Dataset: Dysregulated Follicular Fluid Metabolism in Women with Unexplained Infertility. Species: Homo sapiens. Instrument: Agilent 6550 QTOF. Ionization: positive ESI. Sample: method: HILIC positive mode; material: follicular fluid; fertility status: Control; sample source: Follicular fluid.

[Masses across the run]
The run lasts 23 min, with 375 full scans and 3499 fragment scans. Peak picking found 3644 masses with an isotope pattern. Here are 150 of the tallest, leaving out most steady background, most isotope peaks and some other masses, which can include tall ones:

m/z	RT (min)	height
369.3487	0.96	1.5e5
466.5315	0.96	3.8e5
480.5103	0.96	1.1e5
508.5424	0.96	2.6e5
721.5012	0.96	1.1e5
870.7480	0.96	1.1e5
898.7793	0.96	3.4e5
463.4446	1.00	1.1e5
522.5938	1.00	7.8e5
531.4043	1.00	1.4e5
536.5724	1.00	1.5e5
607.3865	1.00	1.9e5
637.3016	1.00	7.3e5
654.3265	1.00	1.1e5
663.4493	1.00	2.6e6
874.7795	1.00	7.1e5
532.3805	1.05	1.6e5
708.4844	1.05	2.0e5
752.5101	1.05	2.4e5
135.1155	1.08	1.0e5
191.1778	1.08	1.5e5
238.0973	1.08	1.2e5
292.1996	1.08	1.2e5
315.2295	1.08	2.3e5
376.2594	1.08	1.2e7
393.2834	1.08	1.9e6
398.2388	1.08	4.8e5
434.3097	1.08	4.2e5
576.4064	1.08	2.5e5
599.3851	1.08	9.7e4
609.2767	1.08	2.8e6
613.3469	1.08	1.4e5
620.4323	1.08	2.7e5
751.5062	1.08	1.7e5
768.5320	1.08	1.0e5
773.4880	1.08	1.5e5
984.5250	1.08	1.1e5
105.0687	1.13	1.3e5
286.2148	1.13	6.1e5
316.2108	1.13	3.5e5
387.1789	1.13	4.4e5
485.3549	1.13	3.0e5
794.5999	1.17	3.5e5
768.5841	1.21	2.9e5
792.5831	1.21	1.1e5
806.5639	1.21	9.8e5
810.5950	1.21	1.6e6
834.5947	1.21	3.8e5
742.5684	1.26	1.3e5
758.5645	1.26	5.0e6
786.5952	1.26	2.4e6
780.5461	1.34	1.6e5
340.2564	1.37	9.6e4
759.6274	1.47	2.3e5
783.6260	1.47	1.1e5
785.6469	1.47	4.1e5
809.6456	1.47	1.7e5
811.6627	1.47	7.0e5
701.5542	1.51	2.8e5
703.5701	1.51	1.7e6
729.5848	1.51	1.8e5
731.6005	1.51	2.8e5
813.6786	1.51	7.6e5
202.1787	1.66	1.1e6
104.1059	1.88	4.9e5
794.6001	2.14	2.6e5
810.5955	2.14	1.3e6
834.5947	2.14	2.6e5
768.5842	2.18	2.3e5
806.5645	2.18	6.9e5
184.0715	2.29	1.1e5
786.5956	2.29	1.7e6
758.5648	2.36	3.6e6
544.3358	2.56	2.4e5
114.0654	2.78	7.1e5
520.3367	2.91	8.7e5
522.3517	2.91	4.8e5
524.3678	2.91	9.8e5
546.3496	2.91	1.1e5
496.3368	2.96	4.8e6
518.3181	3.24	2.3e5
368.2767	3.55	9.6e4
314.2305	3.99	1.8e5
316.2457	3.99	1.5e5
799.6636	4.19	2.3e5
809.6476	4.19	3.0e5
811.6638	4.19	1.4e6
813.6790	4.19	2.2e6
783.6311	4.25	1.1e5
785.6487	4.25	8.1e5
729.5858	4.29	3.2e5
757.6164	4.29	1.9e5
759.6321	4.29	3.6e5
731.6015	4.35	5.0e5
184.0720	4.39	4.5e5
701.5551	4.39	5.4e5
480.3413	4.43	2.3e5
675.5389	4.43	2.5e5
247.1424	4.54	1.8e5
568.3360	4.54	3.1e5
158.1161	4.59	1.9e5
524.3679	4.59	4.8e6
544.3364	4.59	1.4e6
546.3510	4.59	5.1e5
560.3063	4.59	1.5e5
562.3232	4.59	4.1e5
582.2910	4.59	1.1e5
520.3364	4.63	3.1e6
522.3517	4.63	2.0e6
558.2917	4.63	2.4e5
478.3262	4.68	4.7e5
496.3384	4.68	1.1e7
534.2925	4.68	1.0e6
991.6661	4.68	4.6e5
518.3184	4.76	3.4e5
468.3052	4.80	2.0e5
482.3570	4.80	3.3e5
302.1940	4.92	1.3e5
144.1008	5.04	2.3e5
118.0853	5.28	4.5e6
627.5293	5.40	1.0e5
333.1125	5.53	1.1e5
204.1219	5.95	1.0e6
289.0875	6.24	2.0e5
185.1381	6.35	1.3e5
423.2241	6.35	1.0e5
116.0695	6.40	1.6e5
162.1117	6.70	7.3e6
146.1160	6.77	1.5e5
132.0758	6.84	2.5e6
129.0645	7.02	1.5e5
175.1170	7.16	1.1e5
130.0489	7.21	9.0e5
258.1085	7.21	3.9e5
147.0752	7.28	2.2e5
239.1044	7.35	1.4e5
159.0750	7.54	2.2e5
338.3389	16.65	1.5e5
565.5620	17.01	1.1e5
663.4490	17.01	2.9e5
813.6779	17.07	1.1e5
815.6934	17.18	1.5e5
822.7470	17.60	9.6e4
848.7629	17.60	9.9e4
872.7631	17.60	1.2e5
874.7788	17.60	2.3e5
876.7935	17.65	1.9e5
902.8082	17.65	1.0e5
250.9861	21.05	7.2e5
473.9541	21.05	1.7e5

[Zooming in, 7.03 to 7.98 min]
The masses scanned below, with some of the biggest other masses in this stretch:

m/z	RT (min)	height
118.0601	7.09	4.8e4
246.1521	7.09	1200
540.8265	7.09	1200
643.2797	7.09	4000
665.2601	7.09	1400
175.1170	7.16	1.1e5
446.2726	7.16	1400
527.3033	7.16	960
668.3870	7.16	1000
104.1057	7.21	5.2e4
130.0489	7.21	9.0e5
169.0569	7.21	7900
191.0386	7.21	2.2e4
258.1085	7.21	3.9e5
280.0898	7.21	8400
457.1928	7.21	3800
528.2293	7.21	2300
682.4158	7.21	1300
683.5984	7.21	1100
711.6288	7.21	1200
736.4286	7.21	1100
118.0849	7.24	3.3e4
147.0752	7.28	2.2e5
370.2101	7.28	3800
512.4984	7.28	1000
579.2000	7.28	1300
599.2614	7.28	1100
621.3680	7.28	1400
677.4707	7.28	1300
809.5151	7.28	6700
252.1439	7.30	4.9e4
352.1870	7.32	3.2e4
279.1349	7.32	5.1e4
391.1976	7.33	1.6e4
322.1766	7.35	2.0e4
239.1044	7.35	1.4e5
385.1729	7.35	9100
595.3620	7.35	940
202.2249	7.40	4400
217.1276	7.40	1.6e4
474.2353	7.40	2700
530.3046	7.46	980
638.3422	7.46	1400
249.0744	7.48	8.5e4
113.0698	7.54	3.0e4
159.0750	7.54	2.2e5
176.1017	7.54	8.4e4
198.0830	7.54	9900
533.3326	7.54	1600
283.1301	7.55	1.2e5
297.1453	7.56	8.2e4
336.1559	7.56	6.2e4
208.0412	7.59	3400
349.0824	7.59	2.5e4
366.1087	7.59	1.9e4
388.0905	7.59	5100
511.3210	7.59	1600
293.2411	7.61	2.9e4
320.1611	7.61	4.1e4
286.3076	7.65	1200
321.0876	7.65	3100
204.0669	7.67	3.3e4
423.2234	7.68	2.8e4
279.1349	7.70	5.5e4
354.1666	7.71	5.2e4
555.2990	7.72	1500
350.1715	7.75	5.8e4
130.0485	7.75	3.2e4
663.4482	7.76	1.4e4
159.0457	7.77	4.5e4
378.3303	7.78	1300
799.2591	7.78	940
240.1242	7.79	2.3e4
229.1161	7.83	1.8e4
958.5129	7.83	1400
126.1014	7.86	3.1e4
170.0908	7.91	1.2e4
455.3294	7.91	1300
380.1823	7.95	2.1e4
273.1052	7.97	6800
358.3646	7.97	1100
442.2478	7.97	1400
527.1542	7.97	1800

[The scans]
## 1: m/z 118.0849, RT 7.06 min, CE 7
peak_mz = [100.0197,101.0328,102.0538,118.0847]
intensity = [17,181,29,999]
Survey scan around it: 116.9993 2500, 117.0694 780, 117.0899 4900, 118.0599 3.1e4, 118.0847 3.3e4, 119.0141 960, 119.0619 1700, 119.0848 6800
Ion formula C5H12NO2+; adduct and structure open. This scan alone may not settle the call.

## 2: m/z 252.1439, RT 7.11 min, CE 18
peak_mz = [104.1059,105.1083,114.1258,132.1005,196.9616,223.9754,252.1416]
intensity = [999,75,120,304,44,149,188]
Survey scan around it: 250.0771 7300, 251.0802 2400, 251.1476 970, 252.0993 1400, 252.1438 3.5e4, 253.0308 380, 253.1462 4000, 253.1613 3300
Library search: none. No confident formula. Small ions: 132.1005 C6H14NO2+, 104.1059 C5H14NO+. Often a marker: 104.1059 (choline); isomers are possible.

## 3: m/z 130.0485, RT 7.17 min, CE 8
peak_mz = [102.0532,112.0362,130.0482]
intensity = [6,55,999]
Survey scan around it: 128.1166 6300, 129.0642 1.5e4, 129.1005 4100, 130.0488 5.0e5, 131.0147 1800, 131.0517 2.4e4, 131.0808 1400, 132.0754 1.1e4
Tentative composition C5H8NO3+. This scan alone may not settle the call.

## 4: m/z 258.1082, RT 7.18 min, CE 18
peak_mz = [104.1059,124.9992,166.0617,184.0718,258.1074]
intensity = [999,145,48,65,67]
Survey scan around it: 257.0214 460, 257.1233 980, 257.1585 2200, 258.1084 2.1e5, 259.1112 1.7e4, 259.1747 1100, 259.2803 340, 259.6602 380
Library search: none. Candidate ion formulas, none certain: C8H21NO6P+, score 0.31; C10H21KNO4+, score 0.13. Small ions: 104.1059 C5H14NO+. Often a marker: 104.1059 (choline); isomers are possible.

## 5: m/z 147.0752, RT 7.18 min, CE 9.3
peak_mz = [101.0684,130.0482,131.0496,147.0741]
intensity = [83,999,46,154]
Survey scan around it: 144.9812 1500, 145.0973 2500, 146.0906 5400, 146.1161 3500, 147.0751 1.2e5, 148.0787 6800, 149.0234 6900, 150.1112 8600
[M+H]+ of C5H10N2O3; best candidate, uncertain: Glutamine, NC(=O)CCC(N)C(=O)O.
Possible structures for C5H10N2O3 [M+H]+ (probability): Glutamine, NC(=O)CCC(N)C(=O)O, p=60%; something else, p=40%
Peak formulas, by exact mass: 130.0482: C5H8NO3+; 147.0741: precursor

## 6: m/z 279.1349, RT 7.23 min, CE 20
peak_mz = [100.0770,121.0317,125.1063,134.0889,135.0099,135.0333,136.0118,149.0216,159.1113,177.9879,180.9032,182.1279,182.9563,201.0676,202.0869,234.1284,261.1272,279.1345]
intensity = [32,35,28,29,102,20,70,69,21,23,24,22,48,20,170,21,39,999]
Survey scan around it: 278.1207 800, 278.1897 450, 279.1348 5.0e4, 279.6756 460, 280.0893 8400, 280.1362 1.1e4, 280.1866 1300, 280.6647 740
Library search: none. No confident formula. Small ions: 159.1113 C7H15N2O2+, 125.1063 C7H13N2+.

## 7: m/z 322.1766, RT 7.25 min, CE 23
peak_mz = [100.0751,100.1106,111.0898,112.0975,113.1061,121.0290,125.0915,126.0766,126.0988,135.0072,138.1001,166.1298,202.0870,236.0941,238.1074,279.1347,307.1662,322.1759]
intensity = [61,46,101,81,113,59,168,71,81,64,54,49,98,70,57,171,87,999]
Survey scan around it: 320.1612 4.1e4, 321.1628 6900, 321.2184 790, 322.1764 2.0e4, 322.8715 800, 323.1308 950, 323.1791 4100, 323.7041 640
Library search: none. No confident formula. Small ions: 113.1061 C6H13N2+, 100.1106 C6H14N+, 100.0751 C5H10NO+.

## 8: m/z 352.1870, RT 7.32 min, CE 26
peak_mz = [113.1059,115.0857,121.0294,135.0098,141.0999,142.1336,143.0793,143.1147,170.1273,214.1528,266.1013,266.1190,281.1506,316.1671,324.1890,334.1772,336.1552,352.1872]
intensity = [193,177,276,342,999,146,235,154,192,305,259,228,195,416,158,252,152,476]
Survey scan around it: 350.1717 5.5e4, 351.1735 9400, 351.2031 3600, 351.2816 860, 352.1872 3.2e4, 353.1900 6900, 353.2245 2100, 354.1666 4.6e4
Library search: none. No confident formula. Small ions: 170.1273 C8H16N3O+, 115.0857 C5H11N2O+, 113.1059 C6H13N2+.

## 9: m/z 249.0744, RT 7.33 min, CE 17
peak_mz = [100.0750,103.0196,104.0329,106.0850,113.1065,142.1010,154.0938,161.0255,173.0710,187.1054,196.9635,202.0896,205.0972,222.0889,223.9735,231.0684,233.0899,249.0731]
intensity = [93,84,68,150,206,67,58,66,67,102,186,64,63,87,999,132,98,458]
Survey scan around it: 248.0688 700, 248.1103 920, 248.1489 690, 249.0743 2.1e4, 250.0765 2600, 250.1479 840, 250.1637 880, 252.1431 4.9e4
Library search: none. No confident formula. Small ions: 113.1065 C6H13N2+, 106.0850 C4H12NO2+, 104.0329 C3H6NO3+, 100.0750 C5H10NO+.

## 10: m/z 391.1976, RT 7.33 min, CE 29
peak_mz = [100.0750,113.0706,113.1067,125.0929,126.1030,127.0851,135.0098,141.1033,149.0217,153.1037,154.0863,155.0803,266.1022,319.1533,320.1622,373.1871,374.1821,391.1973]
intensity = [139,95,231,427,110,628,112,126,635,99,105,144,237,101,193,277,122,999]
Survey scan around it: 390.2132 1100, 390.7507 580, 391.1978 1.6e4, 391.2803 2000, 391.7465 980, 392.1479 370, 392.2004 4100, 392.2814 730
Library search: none. No confident formula. Precursor loses H2O to 373.1871. Small ions: 155.0803 C7H11N2O2+, 127.0851 C6H11N2O+, 100.0750 C5H10NO+.

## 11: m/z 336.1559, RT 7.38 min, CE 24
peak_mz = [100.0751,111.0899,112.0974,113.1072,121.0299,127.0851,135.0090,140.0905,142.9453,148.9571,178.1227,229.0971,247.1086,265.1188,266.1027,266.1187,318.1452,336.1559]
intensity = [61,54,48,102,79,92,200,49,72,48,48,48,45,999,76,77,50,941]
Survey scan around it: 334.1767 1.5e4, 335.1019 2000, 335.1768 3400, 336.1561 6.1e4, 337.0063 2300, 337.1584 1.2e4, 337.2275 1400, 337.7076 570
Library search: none. Candidate ion formulas, none certain: C21H22NO3+, score 0.54. Under C21H22NO3+: assigned product ions: 318.1452 C21H20NO2+, 265.1188 C18H17O2+, 247.1086 C18H15O+, 100.0751 C5H10NO+.

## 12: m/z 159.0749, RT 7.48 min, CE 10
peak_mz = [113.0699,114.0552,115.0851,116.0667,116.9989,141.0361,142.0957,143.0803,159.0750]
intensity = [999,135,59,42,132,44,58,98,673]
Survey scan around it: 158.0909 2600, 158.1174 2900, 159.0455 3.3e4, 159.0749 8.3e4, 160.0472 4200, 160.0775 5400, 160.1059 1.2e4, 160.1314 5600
Tentative composition C6H11N2O3+. Another ion of the same compound would help confirm this.
Peak formulas, by exact mass: 113.0699: C5H9N2O+; 115.0851: C5H11N2O+; 159.0750: precursor

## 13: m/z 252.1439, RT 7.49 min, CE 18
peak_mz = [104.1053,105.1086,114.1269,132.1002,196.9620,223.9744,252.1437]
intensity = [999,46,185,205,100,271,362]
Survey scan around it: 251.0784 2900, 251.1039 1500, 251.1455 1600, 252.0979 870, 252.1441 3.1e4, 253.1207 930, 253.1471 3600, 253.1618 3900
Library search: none. No confident formula. Small ions: 132.1002 C6H14NO2+, 114.1269 C7H16N+.

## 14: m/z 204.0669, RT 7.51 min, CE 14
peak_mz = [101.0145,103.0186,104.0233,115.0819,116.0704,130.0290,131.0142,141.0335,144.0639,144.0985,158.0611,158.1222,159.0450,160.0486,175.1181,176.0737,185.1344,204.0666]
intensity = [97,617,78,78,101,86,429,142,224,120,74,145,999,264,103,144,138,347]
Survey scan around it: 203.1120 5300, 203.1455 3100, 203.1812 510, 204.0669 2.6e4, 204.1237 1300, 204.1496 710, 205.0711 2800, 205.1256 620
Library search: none. No confident formula. Precursor loses CH3NO to 159.0450. Small ions: 144.0639 C6H10NO3+.

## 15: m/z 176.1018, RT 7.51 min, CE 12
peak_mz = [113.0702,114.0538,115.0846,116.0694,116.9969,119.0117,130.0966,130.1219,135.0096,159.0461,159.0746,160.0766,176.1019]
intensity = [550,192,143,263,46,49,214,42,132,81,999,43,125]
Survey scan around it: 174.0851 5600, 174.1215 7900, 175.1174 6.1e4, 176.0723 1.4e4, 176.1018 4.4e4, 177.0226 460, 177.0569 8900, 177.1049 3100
Likely Citrulline, NC(=O)NCCCC(N)C(=O)O (C6H13N3O3, [M+H]+).
Possible structures for C6H13N3O3 [M+H]+ (probability): Citrulline, NC(=O)NCCCC(N)C(=O)O, p=86%; something else, p=14%
Peak formulas, by exact mass: 113.0702: C5H9N2O+; 114.0538: C5H8NO2+; 115.0846: C5H11N2O+; 116.0694: C5H10NO2+ from *CCCC(N)C(=O)O; 130.0966: C5H12N3O+; 159.0746: C6H11N2O3+; 176.1019: precursor

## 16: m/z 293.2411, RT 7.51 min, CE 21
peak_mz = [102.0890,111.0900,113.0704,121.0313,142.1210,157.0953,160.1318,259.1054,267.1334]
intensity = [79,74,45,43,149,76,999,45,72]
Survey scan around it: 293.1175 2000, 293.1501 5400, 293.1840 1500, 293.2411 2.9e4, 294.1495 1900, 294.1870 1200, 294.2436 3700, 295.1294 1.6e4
[M+H]+ of C14H32N2O4; best candidate, uncertain: Edetol, CC(O)CN(CCN(CC(C)O)CC(C)O)CC(C)O. The call may need more than this one scan.
Possible structures for C14H32N2O4 [M+H]+ (probability): Edetol, CC(O)CN(CCN(CC(C)O)CC(C)O)CC(C)O, p=55%; something else, p=45%
Peak formulas, by exact mass: 111.0900: C6H11N2+; 113.0704: C5H9N2O+; 142.1210: C8H16NO+; 157.0953: C7H13N2O2+; 160.1318: C8H18NO2+

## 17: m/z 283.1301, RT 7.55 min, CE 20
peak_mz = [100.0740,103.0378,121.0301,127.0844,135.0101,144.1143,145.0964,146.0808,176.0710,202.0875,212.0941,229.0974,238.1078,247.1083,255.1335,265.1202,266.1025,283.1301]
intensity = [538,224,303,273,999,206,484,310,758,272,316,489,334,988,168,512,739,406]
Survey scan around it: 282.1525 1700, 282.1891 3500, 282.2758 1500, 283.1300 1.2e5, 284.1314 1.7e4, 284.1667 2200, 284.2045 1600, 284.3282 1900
Likely formula C10H22N2O5S ([M+H]+, ion C10H23N2O5S+).
Peak formulas, by exact mass: 100.0740: C5H10NO+; 103.0378: C4H7O3+; 121.0301: C4H9O2S+; 127.0844: C6H11N2O+; 135.0101: C4H7O3S+; 145.0964: C6H13N2O2+; 202.0875: C9H16NO2S+; 229.0974: C10H17N2O2S+; 238.1078: C9H20NO4S+; 247.1083: C10H19N2O3S+; 266.1025: C10H20NO5S+; 283.1301: precursor

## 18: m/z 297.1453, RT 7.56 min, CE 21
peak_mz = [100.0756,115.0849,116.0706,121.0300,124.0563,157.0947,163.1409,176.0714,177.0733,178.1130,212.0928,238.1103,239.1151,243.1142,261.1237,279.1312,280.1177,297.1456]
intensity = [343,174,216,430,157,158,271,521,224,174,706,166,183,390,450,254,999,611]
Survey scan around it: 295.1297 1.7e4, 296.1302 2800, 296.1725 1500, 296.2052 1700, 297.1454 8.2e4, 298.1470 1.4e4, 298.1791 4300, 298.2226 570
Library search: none. No confident formula. Precursor loses NH3 to 280.1177, 2 H2O to 261.1237, 3 H2O to 243.1142.

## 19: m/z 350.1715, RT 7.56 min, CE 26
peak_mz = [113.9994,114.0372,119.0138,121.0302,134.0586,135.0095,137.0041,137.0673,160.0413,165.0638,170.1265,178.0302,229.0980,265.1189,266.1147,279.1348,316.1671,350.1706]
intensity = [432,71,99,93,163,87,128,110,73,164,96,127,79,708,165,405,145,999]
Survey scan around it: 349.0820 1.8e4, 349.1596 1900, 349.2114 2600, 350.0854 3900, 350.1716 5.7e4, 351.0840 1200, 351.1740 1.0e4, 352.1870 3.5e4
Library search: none. Candidate ion formulas, none certain: C14H28N3O5S+, score 0.76. If right, neutral C14H27N3O5S, [M+H]+. Under C14H28N3O5S+: peaks explained: 279.1348 C11H23N2O4S+, 266.1147 C9H20N3O4S+, 265.1189 C10H21N2O4S+, 229.0980 C10H17N2O2S+, 178.0302 C9H8NOS+, 170.1265 C8H16N3O+, 165.0638 C8H9N2O2+, 160.0413 C6H10NO2S+, 137.0041 C7H5OS+, 135.0095 C4H7O3S+, 134.0586 C8H8NO+, 121.0302 C4H9O2S+, 113.9994 C4H4NOS+.

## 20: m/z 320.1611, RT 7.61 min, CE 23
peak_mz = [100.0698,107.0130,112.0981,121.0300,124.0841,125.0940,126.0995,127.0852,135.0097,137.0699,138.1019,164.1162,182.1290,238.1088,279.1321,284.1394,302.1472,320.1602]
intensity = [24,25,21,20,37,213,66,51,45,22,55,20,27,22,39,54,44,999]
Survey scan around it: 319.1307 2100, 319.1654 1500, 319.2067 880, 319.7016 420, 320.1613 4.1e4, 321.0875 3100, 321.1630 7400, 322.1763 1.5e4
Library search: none. No confident formula. Precursor loses 2 H2O to 284.1394. Small ions: 164.1162 C9H14N3+, 137.0699 C7H9N2O+, 127.0852 C6H11N2O+.

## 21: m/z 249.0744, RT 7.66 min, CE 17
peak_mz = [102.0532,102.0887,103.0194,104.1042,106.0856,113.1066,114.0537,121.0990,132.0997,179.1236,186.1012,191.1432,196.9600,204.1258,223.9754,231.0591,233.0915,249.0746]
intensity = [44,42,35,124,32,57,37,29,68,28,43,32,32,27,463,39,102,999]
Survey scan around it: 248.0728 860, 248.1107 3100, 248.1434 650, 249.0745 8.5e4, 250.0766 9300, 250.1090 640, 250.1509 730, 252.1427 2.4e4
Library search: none. No confident formula. Small ions: 114.0537 C5H8NO2+, 113.1066 C6H13N2+, 106.0856 C4H12NO2+.

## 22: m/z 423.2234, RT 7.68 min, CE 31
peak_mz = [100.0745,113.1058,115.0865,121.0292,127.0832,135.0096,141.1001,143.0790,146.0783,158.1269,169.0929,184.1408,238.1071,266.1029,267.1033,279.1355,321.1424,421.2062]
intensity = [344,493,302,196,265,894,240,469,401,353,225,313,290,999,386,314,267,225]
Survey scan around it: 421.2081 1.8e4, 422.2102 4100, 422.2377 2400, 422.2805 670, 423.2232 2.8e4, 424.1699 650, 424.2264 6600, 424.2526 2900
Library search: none. No confident formula. Small ions: 158.1269 C7H16N3O+, 113.1058 C6H13N2+, 100.0745 C5H10NO+.

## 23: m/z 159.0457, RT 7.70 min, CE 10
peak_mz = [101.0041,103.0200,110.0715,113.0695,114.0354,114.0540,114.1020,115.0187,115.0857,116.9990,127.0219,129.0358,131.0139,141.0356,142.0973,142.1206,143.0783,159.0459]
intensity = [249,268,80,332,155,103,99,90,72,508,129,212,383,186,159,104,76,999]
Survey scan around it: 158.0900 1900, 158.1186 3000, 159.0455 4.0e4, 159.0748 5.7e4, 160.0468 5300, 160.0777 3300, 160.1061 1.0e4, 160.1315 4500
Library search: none. No confident formula. Precursor loses H2O to 141.0356, C2H4 to 131.0139, CH2O to 129.0358, C3H6 to 116.9990. Small ions: 113.0695 C5H9N2O+. The spectrum may be mixed.

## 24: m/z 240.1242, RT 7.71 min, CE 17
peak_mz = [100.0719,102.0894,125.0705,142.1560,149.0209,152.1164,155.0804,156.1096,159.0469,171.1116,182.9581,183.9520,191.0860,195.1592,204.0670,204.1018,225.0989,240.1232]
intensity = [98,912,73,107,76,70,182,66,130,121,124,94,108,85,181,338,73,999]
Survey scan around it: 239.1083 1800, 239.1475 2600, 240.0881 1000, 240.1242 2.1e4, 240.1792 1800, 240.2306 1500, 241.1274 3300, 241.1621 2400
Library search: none. No confident formula. Precursor loses 2 H2O to 204.1018. Small ions: 152.1164 C8H14N3+.

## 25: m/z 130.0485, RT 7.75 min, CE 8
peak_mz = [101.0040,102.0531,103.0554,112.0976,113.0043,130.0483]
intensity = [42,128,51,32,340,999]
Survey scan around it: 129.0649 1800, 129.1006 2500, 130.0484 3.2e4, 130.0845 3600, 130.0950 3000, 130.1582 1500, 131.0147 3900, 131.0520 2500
Tentative composition C5H8NO3+. This scan alone may not settle the call.

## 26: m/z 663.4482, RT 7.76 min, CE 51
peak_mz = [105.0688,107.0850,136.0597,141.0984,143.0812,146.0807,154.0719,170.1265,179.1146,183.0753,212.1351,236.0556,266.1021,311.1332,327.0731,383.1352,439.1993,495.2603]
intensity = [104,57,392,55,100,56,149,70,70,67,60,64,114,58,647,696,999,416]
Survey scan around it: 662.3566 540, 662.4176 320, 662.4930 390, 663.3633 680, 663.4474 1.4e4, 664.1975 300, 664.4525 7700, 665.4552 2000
Ion formula C42H64O4P+; adduct and structure open. Some main peaks are unassigned, so the spectrum may be mixed.

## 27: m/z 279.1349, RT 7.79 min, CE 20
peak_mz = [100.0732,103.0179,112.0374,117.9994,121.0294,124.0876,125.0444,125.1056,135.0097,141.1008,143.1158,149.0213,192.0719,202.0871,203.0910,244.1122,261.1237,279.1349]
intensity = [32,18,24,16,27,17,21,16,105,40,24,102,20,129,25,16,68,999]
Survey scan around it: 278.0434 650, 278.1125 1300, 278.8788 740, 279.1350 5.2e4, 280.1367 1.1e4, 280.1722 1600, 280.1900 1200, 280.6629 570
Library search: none. No confident formula. Precursor loses H2O to 261.1237. Small ions: 141.1008 C7H13N2O+, 125.1056 C7H13N2+.

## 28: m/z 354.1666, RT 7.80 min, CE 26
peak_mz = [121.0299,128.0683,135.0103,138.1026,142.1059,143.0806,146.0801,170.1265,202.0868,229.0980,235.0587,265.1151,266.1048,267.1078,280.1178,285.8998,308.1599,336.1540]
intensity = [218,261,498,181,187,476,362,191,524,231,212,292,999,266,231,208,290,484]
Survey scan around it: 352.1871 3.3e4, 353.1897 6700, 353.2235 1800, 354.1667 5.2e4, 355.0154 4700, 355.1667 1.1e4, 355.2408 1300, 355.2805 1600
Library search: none. No confident formula. Precursor loses CH2O2 to 308.1599. Small ions: 146.0801 C6H12NO3+.

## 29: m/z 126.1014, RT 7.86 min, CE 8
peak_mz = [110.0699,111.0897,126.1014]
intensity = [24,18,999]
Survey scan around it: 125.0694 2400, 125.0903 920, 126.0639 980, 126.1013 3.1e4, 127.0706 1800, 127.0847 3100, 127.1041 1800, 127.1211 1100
Tentative composition C6H12N3+. This scan alone may not settle the call.
Peak formulas, by exact mass: 110.0699: C5H8N3+; 126.1014: precursor

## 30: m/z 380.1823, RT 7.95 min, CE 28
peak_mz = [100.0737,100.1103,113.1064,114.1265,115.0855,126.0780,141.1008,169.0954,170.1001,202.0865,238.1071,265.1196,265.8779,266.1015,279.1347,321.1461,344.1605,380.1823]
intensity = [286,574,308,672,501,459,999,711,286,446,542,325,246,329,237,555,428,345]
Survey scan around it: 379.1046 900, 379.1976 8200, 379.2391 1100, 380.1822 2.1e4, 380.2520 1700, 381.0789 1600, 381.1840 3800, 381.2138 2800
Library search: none. No confident formula. Precursor loses 2 H2O to 344.1605. Small ions: 169.0954 C8H13N2O2+, 141.1008 C7H13N2O+, 115.0855 C5H11N2O+, 114.1265 C7H16N+, 113.1064 C6H13N2+.

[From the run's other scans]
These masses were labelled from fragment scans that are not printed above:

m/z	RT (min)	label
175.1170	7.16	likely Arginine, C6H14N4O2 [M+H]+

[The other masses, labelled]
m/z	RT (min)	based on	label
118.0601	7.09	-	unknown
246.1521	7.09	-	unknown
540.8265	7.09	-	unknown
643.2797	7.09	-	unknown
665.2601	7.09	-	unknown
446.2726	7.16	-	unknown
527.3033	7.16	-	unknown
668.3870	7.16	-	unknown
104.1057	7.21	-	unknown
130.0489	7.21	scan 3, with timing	probably [M+H-NH3]+ of the molecule that gives 147.0752 (tentatively Glutamine)
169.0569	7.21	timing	probably [M+Na]+ of the molecule that gives 147.0752 (tentatively Glutamine)
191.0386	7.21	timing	probably [M+2Na-H]+ of the molecule that gives 147.0752 (tentatively Glutamine)
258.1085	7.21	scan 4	unknown
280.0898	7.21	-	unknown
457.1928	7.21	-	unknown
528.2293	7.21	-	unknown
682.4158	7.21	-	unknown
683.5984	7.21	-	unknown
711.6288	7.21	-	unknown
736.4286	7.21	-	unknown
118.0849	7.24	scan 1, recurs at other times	probably C5H12NO2+ (perhaps background, or a peak's tail)
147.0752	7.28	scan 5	tentatively Glutamine, C5H10N2O3 [M+H]+
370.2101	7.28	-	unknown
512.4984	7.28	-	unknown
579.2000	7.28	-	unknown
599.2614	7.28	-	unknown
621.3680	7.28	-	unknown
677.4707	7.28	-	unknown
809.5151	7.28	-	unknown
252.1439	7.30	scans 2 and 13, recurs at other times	unknown (perhaps background, or a peak's tail)
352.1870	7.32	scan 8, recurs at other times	unknown (perhaps background, or a peak's tail)
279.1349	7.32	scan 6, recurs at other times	unknown (perhaps background, or a peak's tail)
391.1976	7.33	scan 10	unknown
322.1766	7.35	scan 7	unknown
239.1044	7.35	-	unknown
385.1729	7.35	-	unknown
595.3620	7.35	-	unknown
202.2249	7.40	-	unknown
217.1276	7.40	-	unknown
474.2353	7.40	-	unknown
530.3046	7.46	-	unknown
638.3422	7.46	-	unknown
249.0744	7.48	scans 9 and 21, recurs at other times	unknown (perhaps background, or a peak's tail)
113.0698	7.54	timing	probably an in-source fragment of the molecule that gives 176.1017 (likely Citrulline)
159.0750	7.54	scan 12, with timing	probably [M+H-NH3]+ of the molecule that gives 176.1017 (likely Citrulline)
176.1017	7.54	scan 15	likely Citrulline, C6H13N3O3 [M+H]+
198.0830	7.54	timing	probably [M+Na]+ of the molecule that gives 176.1017 (likely Citrulline)
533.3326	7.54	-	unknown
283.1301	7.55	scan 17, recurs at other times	probably C10H22N2O5S [M+H]+ (perhaps background, or a peak's tail)
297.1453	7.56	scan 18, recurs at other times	unknown (perhaps background, or a peak's tail)
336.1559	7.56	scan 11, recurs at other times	unknown (perhaps background, or a peak's tail)
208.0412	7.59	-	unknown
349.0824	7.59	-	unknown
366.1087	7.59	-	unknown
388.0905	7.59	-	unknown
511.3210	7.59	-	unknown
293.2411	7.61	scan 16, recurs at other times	tentatively Edetol, C14H32N2O4 [M+H]+, usually a lab contaminant (perhaps background, or a peak's tail)
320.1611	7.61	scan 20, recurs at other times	unknown (perhaps background, or a peak's tail)
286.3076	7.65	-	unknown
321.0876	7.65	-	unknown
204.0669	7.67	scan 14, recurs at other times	unknown (perhaps background, or a peak's tail)
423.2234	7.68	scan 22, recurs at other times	unknown (perhaps background, or a peak's tail)
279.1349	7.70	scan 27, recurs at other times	unknown (perhaps background, or a peak's tail)
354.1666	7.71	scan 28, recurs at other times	unknown (perhaps background, or a peak's tail)
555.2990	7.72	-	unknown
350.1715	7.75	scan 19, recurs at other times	unknown (perhaps background, or a peak's tail)
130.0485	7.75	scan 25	tentatively C5H8NO3+
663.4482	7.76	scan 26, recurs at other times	probably C42H64O4P+ (the spectrum may be mixed) (perhaps background, or a peak's tail)
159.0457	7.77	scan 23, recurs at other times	unknown (perhaps background, or a peak's tail)
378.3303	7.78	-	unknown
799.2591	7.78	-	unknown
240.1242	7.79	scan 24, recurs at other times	unknown (perhaps background, or a peak's tail)
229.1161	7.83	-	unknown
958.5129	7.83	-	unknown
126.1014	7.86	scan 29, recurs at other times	tentatively C6H12N3+ (perhaps background, or a peak's tail)
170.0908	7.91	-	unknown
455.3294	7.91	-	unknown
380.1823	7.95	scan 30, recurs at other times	unknown (perhaps background, or a peak's tail)
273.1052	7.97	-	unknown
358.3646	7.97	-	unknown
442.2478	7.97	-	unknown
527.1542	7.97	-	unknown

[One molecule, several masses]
- At 7.28 min, 4 masses probably come from one molecule, tentatively Glutamine (C5H10N2O3): 147.0752 [M+H]+, 169.0569 [M+Na]+, 191.0386 [M+2Na-H]+ and 130.0489 [M+H-NH3]+.
- At 7.54 min, 4 masses probably come from one molecule, likely Citrulline (C6H13N3O3): 176.1017 [M+H]+, 198.0830 [M+Na]+, 159.0750 [M+H-NH3]+ and 113.0698 fragment.